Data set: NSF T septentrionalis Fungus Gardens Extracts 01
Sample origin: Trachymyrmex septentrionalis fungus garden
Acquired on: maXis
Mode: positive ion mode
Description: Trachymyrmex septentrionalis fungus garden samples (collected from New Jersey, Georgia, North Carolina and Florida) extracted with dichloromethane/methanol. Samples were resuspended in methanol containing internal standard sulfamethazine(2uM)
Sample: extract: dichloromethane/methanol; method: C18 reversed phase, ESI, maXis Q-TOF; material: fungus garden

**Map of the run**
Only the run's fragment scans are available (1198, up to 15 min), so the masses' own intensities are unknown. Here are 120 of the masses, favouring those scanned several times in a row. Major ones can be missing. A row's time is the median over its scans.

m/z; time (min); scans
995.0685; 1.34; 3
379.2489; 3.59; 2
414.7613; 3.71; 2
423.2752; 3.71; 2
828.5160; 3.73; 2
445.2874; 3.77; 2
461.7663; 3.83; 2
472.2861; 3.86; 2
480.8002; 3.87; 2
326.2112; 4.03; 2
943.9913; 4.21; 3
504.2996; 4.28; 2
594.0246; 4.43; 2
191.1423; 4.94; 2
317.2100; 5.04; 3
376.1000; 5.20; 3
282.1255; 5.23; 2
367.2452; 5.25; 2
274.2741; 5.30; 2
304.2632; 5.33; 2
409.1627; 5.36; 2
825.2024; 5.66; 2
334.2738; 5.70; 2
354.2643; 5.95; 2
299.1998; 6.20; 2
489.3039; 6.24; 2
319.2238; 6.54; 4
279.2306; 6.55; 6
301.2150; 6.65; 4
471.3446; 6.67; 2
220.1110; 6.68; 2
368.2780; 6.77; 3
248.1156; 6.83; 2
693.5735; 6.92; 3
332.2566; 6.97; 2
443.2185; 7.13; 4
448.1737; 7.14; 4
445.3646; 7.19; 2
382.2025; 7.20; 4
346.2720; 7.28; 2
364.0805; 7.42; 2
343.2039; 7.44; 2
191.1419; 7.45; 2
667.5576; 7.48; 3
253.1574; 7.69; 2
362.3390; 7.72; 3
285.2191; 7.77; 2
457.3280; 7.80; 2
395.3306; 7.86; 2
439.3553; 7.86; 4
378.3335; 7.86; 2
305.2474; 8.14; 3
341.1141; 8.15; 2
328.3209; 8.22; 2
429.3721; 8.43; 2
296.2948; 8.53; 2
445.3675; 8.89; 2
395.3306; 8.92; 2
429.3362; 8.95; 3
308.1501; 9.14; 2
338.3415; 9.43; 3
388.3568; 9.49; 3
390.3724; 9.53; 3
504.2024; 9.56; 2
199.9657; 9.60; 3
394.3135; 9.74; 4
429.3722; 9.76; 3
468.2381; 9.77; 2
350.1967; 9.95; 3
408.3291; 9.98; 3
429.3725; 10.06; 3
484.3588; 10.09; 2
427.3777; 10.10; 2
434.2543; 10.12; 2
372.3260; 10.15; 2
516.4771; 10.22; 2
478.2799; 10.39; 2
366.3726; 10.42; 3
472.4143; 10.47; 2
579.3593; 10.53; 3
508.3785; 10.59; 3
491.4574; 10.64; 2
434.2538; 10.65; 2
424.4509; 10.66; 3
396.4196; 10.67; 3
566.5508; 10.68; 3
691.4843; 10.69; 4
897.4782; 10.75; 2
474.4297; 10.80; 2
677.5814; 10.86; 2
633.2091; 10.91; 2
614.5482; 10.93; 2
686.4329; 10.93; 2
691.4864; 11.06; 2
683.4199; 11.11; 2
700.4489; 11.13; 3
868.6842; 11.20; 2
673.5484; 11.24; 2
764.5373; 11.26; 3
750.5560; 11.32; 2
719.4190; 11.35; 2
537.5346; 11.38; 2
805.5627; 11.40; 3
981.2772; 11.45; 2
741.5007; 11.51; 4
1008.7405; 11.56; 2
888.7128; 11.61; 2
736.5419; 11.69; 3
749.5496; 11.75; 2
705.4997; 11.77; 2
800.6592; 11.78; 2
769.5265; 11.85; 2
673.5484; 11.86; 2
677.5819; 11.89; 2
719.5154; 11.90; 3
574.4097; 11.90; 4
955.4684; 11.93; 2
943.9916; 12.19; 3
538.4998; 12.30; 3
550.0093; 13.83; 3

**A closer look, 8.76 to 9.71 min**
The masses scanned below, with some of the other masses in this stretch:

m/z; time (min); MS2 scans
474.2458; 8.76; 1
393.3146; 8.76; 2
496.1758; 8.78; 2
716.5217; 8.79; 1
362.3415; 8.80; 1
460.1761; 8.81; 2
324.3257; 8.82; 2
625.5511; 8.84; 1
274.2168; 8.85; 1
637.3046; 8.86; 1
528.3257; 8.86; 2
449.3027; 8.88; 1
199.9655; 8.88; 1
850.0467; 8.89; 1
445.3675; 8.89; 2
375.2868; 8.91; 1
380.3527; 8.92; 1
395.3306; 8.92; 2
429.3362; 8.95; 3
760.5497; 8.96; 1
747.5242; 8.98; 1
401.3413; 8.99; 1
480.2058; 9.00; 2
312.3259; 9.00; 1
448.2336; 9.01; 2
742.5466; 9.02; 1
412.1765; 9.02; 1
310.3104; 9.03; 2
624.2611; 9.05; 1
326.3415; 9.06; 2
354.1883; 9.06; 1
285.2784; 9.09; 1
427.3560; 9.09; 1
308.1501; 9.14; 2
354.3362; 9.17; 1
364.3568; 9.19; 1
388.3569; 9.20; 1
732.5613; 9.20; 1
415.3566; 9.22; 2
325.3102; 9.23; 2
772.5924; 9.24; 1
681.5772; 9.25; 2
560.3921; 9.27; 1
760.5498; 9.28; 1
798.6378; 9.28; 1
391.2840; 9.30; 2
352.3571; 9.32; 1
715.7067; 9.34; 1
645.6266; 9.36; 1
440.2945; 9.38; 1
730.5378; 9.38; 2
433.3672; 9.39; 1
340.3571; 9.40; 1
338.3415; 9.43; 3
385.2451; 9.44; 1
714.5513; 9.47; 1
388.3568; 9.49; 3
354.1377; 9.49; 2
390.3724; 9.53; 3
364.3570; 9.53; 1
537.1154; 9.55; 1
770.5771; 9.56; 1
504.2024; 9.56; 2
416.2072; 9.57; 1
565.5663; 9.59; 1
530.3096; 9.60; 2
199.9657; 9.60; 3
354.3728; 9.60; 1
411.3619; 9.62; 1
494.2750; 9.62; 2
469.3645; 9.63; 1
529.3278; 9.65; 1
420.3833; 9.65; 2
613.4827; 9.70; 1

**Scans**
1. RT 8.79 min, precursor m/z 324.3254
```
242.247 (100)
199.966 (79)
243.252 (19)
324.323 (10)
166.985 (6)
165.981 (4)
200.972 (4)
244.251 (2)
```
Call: C21H42NO+; most likely C21H41NO as [M+H]+. No structure assigned.
Chance of each structure for C21H41NO [M+H]+:
  CCCCCCCCCCCCCCC(=O)NC1CCCCC1 (in silico): 0.15
  none of these: 0.85
Annotated peaks:
  242.247 = C15H32NO+
  324.323 = C21H42NO+ precursor

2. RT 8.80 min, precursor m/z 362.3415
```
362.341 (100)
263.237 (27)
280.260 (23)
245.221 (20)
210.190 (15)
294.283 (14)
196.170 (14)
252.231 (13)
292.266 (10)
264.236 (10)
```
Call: Ion formula C24H44NO+; adduct and structure open. A better scan would help confirm this.

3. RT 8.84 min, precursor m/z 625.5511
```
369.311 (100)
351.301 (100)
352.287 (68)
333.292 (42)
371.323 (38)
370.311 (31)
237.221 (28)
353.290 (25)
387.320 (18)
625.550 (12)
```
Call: Tentatively CCCCCCCCCCCCCCCC(=O)OC(CCCCCCCCCCCCC)CC(=O)NC(CCCN)C(=O)O or a related isomer (C37H72N2O5, [M+H]+). Class: Carboxylic acids and derivatives.
Chance of each structure for C37H72N2O5 [M+H]+:
  CCCCCCCCCCCCCCCC(=O)OC(CCCCCCCCCCCCC)CC(=O)NC(CCCN)C(=O)O: 0.14
  CCCCCCCCCCCCCCCC(=O)OC(CCCCCCCC)CCCCCCC(=O)NC(CCCN)C(=O)O: 0.04
  none of these: 0.82
Annotated peaks:
  237.221 = C16H29O+
  351.301 = C21H39N2O2+
  369.311 = C21H41N2O3+
  387.320 = C21H43N2O4+
  625.550 = C37H73N2O5+ precursor

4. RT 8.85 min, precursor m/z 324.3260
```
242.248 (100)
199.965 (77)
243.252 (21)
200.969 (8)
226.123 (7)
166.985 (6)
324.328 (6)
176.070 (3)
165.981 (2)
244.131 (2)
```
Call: C21H42NO+; most likely C21H41NO as [M+H]+. No structure assigned.
Chance of each structure for C21H41NO [M+H]+:
  CCCCCCCCCCCCCCC(=O)NC1CCCCC1 (in silico): 0.15
  none of these: 0.85
Annotated peaks:
  242.248 = C15H32NO+
  324.328 = C21H42NO+ precursor

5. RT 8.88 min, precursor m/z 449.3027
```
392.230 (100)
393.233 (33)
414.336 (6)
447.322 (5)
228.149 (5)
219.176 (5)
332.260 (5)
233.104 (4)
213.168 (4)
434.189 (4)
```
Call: Tentative composition C28H42NaO3+. Another ion of the same compound would help confirm this.
Annotated peaks:
  392.230 = C24H33NaO3+•

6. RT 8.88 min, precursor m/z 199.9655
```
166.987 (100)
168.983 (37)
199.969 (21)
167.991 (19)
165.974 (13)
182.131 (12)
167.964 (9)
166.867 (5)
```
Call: C7H6NS3+; most likely C7H5NS3 as [M+H]+. No structure assigned. This spectrum alone may not be enough to confirm it.
Chance of each structure for C7H5NS3 [M+H]+:
  2-(disulfanyl)-1,3-benzothiazole, SSc1nc2ccccc2s1: 0.27
  none of these: 0.73
Annotated peaks:
  166.987 = C7H5NS2+•

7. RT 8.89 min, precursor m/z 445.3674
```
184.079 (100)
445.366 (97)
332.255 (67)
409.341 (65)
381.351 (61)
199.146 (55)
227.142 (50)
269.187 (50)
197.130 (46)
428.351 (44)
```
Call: Tentative composition C29H49O3+. Some main peaks are unassigned, so the spectrum may be mixed.

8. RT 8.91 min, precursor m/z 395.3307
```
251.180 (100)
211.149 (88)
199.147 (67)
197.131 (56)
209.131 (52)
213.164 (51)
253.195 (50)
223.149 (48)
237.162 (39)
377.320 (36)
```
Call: Ion formula C28H43O+; adduct and structure open.

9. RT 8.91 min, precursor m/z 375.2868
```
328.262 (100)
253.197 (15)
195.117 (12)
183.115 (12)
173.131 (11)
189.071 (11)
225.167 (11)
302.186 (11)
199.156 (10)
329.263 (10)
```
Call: Tentative composition C22H40NaO3+. Another ion of the same compound would help confirm this.

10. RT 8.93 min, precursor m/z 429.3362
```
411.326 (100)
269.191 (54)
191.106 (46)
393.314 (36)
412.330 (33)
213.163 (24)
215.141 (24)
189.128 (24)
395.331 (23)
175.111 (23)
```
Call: Ion formula C28H45O3+; adduct and structure open.

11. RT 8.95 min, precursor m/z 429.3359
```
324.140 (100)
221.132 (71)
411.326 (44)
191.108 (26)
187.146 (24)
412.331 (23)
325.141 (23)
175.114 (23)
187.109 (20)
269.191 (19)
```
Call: Ion formula C28H45O3+; adduct and structure open.

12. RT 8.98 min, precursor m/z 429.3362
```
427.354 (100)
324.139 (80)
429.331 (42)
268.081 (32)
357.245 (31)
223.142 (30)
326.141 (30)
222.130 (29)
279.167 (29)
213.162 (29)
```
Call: Tentative composition C28H45O3+. Some main peaks are unassigned, so the spectrum may be mixed.

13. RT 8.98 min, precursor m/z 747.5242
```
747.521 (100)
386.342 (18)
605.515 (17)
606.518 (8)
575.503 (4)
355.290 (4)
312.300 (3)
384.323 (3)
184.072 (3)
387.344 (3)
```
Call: Tentative composition C38H76NaO12+. Another ion of the same compound would help confirm this.

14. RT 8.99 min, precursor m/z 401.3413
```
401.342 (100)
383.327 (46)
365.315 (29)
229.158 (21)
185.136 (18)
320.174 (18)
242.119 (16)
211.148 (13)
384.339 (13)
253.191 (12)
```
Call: C27H45O2+; most likely C27H44O2 as [M+H]+. No structure assigned.

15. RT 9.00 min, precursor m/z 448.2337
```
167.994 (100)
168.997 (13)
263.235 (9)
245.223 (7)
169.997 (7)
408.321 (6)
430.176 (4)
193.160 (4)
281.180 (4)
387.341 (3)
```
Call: C25H38NO2S2+; most likely C25H37NO2S2 as [M+H]+. No structure assigned. A better scan would help confirm this.
Chance of each structure for C25H37NO2S2 [M+H]+:
  CCCCCCC(O)CC=CCCCCCCCC(=O)Sc1nc2ccccc2s1 (in silico): 0.14
  none of these: 0.86
Annotated peaks:
  167.994 = C7H6NS2+

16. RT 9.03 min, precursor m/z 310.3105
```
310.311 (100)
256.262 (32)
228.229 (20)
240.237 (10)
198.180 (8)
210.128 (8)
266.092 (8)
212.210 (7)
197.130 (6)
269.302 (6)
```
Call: Tentative composition C20H40NO+. A better scan would help confirm this.

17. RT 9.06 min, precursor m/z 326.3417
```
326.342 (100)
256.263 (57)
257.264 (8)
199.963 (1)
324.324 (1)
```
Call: Tentatively amylamine-C16:0, CCCCCCCCCCCCCCCC(=O)NCCCCC or a related isomer (C21H43NO, [M+H]+). A better scan would help confirm this.
Chance of each structure for C21H43NO [M+H]+:
  amylamine-C16:0, CCCCCCCCCCCCCCCC(=O)NCCCCC: 0.20
  none of these: 0.80
Annotated peaks:
  256.263 = C16H34NO+
  326.342 = C21H44NO+ precursor

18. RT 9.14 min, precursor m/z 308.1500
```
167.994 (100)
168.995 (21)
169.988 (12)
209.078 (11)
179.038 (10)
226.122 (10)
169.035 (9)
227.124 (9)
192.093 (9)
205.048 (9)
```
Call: Tentative composition C17H26NS2+. A better scan would help confirm this.
Chance of each structure for C17H25NS2 [M+H]+:
  2-decylsulfanyl-1,3-benzothiazole, CCCCCCCCCCSc1nc2ccccc2s1: 0.24
  none of these: 0.76
Annotated peaks:
  167.994 = C7H6NS2+

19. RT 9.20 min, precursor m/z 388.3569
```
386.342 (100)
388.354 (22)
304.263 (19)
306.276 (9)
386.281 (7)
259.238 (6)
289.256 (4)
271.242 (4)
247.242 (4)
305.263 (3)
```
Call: Tentative composition C26H46NO+.

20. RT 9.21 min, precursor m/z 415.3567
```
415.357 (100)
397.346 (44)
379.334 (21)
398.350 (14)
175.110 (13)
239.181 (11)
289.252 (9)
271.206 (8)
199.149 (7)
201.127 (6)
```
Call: Ion formula C28H47O2+; adduct and structure open.
Chance of each structure:
  ergosta-7-ene-3beta,5alpha,6beta-triol, CC(C)C(C)CCC(C)C1CCC2C3=CC(O)C4(O)CC(O)CCC4(C)C3CCC21C as [M+H-H2O]+: 0.09
  CC(C)CCCC(C)C1CCC2C3C(=O)C4CC45CC(O)CCC5(C)C3CCC12C as [M+H]+: 0.06
  CC(C)C(C)CCC(C)C1CCC2C3=CC4OC45CC(O)CCC5(C)C3CCC21C as [M+H]+: 0.04
  none of these: 0.81
Annotated peaks:
  201.127 = C14H17O+
  271.206 = C19H27O+
  289.252 = C20H33O+
  379.334 = C28H43+
  397.346 = C28H45O+
  415.357 = C28H47O2+ precursor

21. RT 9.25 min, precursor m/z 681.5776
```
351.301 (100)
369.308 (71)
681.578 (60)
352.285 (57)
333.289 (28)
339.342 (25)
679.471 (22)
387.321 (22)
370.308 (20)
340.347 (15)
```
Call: Tentative composition C40H77N2O6+. Class: Carboxylic acids and derivatives.
Annotated peaks:
  333.289 = C21H37N2O+
  351.301 = C21H39N2O2+
  352.285 = C21H38NO3+
  387.321 = C21H43N2O4+
  681.578 = C40H77N2O6+ precursor

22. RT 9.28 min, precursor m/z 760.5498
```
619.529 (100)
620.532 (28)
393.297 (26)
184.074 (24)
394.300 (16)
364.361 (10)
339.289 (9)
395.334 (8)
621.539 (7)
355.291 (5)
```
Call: Ion formula C41H79NO9P+; adduct and structure open. Class: Glycerophospholipids.
Annotated peaks:
  184.074 = C5H15NO4P+
  339.289 = C21H39O3+
  619.529 = C39H71O5+
  621.539 = C39H74O3P+

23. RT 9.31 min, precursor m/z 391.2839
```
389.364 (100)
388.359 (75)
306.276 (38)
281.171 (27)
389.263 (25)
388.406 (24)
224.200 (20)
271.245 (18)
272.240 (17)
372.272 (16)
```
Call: Tentative composition C24H39O4+. A better scan would help confirm this. Some main peaks are unassigned, so the spectrum may be mixed.

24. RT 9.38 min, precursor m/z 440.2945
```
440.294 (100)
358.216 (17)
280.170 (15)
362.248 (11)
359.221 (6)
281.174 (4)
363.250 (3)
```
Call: [M+H]+ of C31H37NO; best candidate, uncertain: CC(C)(c1ccccc1)c1cc(C=NC2CCCCC2)c(O)c(C(C)(C)c2ccccc2)c1.
Chance of each structure for C31H37NO [M+H]+:
  CC(C)(c1ccccc1)c1cc(C=NC2CCCCC2)c(O)c(C(C)(C)c2ccccc2)c1: 0.55
  none of these: 0.45
Annotated peaks:
  280.170 = C19H22NO+
  358.216 = C25H28NO+
  362.248 = C25H32NO+
  440.294 = C31H38NO+ precursor

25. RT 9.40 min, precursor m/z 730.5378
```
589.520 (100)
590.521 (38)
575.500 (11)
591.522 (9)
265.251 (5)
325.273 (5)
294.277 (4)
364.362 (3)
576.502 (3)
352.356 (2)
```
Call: PE 35:2, C40H76NO8P, [M+H]+; phosphatidylethanolamine by its class-specific fragments.
Annotated peaks:
  325.273 = C20H37O3+
  575.500 = C37H67O4+
  589.520 = C38H69O4+

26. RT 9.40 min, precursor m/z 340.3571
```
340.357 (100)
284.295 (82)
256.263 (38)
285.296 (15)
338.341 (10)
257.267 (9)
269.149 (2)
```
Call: C22H46NO+; most likely C22H45NO as [M+H]+. No structure assigned.
Annotated peaks:
  256.263 = C16H34NO+
  284.295 = C18H38NO+
  340.357 = C22H46NO+ precursor

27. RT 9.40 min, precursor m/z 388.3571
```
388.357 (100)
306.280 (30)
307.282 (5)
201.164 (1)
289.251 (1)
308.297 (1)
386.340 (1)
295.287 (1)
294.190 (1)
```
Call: Ion formula C26H46NO+; adduct and structure open.
Annotated peaks:
  306.280 = C20H36NO+
  388.357 = C26H46NO+ precursor

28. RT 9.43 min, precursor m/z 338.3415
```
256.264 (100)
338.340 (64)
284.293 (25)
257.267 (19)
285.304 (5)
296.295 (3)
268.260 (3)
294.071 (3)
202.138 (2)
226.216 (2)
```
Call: C22H44NO+; most likely C22H43NO as [M+H]+. No structure assigned. A better scan would help confirm this.
Chance of each structure for C22H43NO [M+H]+:
  N-cyclohexylhexadecanamide, CCCCCCCCCCCCCCCC(=O)NC1CCCCC1: 0.19
  none of these: 0.81
Annotated peaks:
  256.264 = C16H34NO+
  338.340 = C22H44NO+ precursor

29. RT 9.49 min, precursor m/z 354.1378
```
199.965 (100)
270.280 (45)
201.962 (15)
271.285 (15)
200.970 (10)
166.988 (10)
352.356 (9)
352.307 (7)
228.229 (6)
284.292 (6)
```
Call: Tentative composition C18H28NS3+.
Annotated peaks:
  199.965 = C7H6NS3+

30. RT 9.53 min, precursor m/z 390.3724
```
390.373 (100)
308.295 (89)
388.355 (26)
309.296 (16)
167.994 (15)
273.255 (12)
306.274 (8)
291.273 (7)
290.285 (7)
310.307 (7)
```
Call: Tentative composition C26H48NO+.
Annotated peaks:
  290.285 = C20H36N+
  308.295 = C20H38NO+
  390.373 = C26H48NO+ precursor

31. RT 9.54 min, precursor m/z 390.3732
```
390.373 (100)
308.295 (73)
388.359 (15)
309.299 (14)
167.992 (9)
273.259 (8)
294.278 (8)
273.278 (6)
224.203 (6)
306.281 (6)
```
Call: Tentative composition C26H48NO+.
Annotated peaks:
  294.278 = C19H36NO+
  308.295 = C20H38NO+
  390.373 = C26H48NO+ precursor

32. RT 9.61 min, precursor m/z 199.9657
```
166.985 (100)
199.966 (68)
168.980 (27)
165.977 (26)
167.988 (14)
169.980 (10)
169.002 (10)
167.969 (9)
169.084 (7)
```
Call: C7H6NS3+; most likely C7H5NS3 as [M+H]+. No structure assigned. A better scan would help confirm this.
Chance of each structure for C7H5NS3 [M+H]+:
  2-(disulfanyl)-1,3-benzothiazole, SSc1nc2ccccc2s1: 0.21
  none of these: 0.79
Annotated peaks:
  166.985 = C7H5NS2+•
  199.966 = C7H6NS3+ precursor

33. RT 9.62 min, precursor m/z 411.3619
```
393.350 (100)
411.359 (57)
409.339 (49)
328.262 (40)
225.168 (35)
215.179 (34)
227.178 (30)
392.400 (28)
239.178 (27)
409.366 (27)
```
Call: Tentative composition C29H47O+. Some main peaks are unassigned, so the spectrum may be mixed.

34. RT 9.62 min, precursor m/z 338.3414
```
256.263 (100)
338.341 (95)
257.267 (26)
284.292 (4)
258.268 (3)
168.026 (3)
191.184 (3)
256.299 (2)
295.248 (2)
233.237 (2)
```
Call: Tentatively N-cyclohexylhexadecanamide, CCCCCCCCCCCCCCCC(=O)NC1CCCCC1 or a related isomer (C22H43NO, [M+H]+). A better scan would help confirm this.
Annotated peaks:
  256.263 = C16H34NO+
  338.341 = C22H44NO+ precursor

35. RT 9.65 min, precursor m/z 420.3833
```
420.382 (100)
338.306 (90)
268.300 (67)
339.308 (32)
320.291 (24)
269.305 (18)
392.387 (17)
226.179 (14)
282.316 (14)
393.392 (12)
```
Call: Ion formula C27H50NO2+; adduct and structure open.
Annotated peaks:
  226.179 = C13H24NO2+
  268.300 = C18H38N+
  282.316 = C19H40N+
  338.306 = C21H40NO2+
  392.387 = C26H50NO+
  420.382 = C27H50NO2+ precursor

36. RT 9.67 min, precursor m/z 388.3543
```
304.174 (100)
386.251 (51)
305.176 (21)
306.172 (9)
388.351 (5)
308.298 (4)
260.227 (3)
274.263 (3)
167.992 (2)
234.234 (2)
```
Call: Ion formula C24H47NNaO+; adduct and structure open. Another ion of the same compound would help confirm this. Some main peaks are unassigned, so the spectrum may be mixed.

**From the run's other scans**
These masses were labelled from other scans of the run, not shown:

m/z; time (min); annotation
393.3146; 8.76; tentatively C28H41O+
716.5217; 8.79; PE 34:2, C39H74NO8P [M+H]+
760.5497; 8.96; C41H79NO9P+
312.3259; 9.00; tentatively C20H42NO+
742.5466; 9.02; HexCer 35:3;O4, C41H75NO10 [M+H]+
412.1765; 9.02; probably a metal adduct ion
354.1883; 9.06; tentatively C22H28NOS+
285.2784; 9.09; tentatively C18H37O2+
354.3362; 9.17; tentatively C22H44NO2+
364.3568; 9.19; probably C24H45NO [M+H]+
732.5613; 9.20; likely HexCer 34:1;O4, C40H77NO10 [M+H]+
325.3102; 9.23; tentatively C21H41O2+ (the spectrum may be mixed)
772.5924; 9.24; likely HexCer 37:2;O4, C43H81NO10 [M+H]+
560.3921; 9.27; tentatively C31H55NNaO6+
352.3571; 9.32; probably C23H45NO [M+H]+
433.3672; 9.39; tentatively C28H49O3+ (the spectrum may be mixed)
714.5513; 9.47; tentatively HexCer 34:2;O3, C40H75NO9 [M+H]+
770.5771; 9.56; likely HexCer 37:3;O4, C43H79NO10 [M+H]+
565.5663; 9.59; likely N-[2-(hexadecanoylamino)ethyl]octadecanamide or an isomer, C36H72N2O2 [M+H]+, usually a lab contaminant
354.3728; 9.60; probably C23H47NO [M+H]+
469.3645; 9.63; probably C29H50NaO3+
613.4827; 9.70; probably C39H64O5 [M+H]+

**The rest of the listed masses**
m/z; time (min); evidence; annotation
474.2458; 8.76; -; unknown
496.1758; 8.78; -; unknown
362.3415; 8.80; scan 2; probably C24H44NO+
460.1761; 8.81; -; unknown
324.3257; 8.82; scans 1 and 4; probably C21H41NO [M+H]+
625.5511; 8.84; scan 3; tentatively CCCCCCCCCCCCCCCC(=O)OC(CCCCCCCCCCCCC)CC(=O)NC(CCCN)C(=O)O or an isomer, C37H72N2O5 [M+H]+
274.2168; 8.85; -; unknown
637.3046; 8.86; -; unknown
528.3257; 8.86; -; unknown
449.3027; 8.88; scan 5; tentatively C28H42NaO3+
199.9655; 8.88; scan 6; probably C7H5NS3 [M+H]+
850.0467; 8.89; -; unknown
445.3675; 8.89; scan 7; tentatively C29H49O3+ (the spectrum may be mixed)
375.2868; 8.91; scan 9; tentatively C22H40NaO3+
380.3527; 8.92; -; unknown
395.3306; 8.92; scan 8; probably C28H43O+
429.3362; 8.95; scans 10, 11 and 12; probably C28H45O3+
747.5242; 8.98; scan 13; tentatively C38H76NaO12+
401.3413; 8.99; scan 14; probably C27H44O2 [M+H]+
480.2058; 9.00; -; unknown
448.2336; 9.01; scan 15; probably C25H37NO2S2 [M+H]+
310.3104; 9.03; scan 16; tentatively C20H40NO+
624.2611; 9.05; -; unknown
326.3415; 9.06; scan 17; tentatively amylamine-C16:0 or an isomer, C21H43NO [M+H]+, usually a lab contaminant
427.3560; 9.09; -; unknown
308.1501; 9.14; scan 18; tentatively C17H26NS2+
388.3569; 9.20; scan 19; tentatively C26H46NO+
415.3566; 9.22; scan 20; C28H47O2+
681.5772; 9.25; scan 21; tentatively C40H77N2O6+
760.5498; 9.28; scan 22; C41H79NO9P+
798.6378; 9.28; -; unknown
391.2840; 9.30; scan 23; tentatively C24H39O4+ (the spectrum may be mixed)
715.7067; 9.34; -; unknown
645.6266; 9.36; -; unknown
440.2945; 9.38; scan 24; tentatively CC(C)(c1ccccc1)c1cc(C=NC2CCCCC2)c(O)c(C(C)(C)c2ccccc2)c1, C31H37NO [M+H]+, usually a lab contaminant
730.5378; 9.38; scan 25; PE 35:2, C40H76NO8P [M+H]+
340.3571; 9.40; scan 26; probably C22H45NO [M+H]+
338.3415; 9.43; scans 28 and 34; tentatively N-cyclohexylhexadecanamide or an isomer, C22H43NO [M+H]+, usually a lab contaminant
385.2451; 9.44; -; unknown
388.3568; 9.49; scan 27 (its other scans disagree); C26H46NO+
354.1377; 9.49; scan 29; tentatively C18H28NS3+
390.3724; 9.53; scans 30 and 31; tentatively C26H48NO+
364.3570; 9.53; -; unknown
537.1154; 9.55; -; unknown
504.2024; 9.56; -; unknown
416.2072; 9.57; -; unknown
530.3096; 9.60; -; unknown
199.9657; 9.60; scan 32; probably C7H5NS3 [M+H]+
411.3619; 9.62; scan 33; tentatively C29H47O+ (the spectrum may be mixed)
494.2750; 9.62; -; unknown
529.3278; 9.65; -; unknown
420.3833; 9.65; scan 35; C27H50NO2+